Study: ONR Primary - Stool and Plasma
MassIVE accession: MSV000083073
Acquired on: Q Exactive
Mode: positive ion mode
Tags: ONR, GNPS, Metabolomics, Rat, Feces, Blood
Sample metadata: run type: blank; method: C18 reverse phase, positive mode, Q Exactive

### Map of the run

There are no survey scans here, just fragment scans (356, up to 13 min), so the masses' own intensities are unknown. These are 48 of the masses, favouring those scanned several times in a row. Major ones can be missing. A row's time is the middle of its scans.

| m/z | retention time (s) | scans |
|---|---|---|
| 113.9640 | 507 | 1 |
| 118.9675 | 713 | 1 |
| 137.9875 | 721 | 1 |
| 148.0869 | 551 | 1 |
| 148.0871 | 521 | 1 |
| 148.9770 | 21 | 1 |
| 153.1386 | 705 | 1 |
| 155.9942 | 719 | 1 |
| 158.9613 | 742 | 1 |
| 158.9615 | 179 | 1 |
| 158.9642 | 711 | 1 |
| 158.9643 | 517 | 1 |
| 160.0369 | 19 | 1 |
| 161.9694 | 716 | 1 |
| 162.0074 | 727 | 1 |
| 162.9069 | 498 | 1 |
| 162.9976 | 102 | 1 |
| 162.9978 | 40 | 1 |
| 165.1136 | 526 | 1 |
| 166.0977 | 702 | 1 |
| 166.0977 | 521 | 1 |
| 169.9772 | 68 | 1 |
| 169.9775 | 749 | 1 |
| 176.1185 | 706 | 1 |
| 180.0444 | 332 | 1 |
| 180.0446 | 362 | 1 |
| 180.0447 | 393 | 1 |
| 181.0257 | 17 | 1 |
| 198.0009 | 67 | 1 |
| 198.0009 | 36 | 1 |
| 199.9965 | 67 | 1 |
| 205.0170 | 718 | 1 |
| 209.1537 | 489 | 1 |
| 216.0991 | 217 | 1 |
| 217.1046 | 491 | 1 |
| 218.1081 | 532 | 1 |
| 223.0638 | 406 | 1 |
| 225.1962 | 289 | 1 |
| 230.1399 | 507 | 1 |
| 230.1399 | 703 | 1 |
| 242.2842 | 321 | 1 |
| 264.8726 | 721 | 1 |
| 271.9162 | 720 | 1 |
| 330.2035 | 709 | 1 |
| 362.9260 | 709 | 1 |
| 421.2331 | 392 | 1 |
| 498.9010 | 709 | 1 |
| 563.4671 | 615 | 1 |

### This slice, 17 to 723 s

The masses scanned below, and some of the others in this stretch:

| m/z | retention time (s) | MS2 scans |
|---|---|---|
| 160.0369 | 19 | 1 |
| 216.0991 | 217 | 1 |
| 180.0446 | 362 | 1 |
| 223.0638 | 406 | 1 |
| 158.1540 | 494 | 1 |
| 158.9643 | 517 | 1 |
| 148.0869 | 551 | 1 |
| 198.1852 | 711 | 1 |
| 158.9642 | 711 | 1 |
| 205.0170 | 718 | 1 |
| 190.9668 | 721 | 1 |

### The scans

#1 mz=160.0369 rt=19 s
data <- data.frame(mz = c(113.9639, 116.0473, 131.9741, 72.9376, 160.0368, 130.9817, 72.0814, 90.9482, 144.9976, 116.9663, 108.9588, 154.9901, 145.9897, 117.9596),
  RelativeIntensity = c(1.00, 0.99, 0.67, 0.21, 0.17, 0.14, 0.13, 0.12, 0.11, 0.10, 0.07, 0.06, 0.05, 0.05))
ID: Tentative composition C7H7NNaO2+. This ion alone may not settle the call. Some main peaks are unassigned, so the spectrum may be mixed.

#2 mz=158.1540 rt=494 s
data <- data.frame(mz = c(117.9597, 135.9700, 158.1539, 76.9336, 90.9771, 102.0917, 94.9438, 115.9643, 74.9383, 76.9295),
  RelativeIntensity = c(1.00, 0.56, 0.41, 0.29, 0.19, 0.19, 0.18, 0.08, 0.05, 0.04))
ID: Likely formula C9H19NO ([M+H]+, ion C9H20NO+). Some main peaks are unassigned, so the spectrum may be mixed.

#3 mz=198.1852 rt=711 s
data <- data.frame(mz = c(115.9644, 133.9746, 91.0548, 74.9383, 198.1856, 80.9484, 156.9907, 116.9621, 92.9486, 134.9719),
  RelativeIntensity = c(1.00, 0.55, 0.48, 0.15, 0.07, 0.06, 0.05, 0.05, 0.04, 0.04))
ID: Composition C12H24NO+; not identified further. A better scan would help confirm this. Some main peaks are unassigned, so the spectrum may be mixed.

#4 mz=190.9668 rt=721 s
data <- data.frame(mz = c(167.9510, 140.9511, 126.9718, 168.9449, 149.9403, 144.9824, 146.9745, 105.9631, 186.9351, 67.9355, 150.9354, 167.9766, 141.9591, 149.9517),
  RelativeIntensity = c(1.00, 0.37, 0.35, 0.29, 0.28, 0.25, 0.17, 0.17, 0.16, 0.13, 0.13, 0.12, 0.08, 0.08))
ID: Likely inorganic or metal-containing ion.

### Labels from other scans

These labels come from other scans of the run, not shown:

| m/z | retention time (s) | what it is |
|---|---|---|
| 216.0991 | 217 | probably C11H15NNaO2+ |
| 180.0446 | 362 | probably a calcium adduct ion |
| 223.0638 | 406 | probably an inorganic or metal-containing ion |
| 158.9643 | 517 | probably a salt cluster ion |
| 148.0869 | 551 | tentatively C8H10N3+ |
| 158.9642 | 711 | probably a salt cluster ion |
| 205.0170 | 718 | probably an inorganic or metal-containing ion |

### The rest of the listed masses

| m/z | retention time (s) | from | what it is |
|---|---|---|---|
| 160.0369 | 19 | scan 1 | tentatively C7H7NNaO2+ (the spectrum may be mixed) |
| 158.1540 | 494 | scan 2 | probably C9H19NO [M+H]+ (the spectrum may be mixed) |
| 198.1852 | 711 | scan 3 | probably C12H24NO+ (the spectrum may be mixed) |
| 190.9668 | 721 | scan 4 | probably an inorganic or metal-containing ion |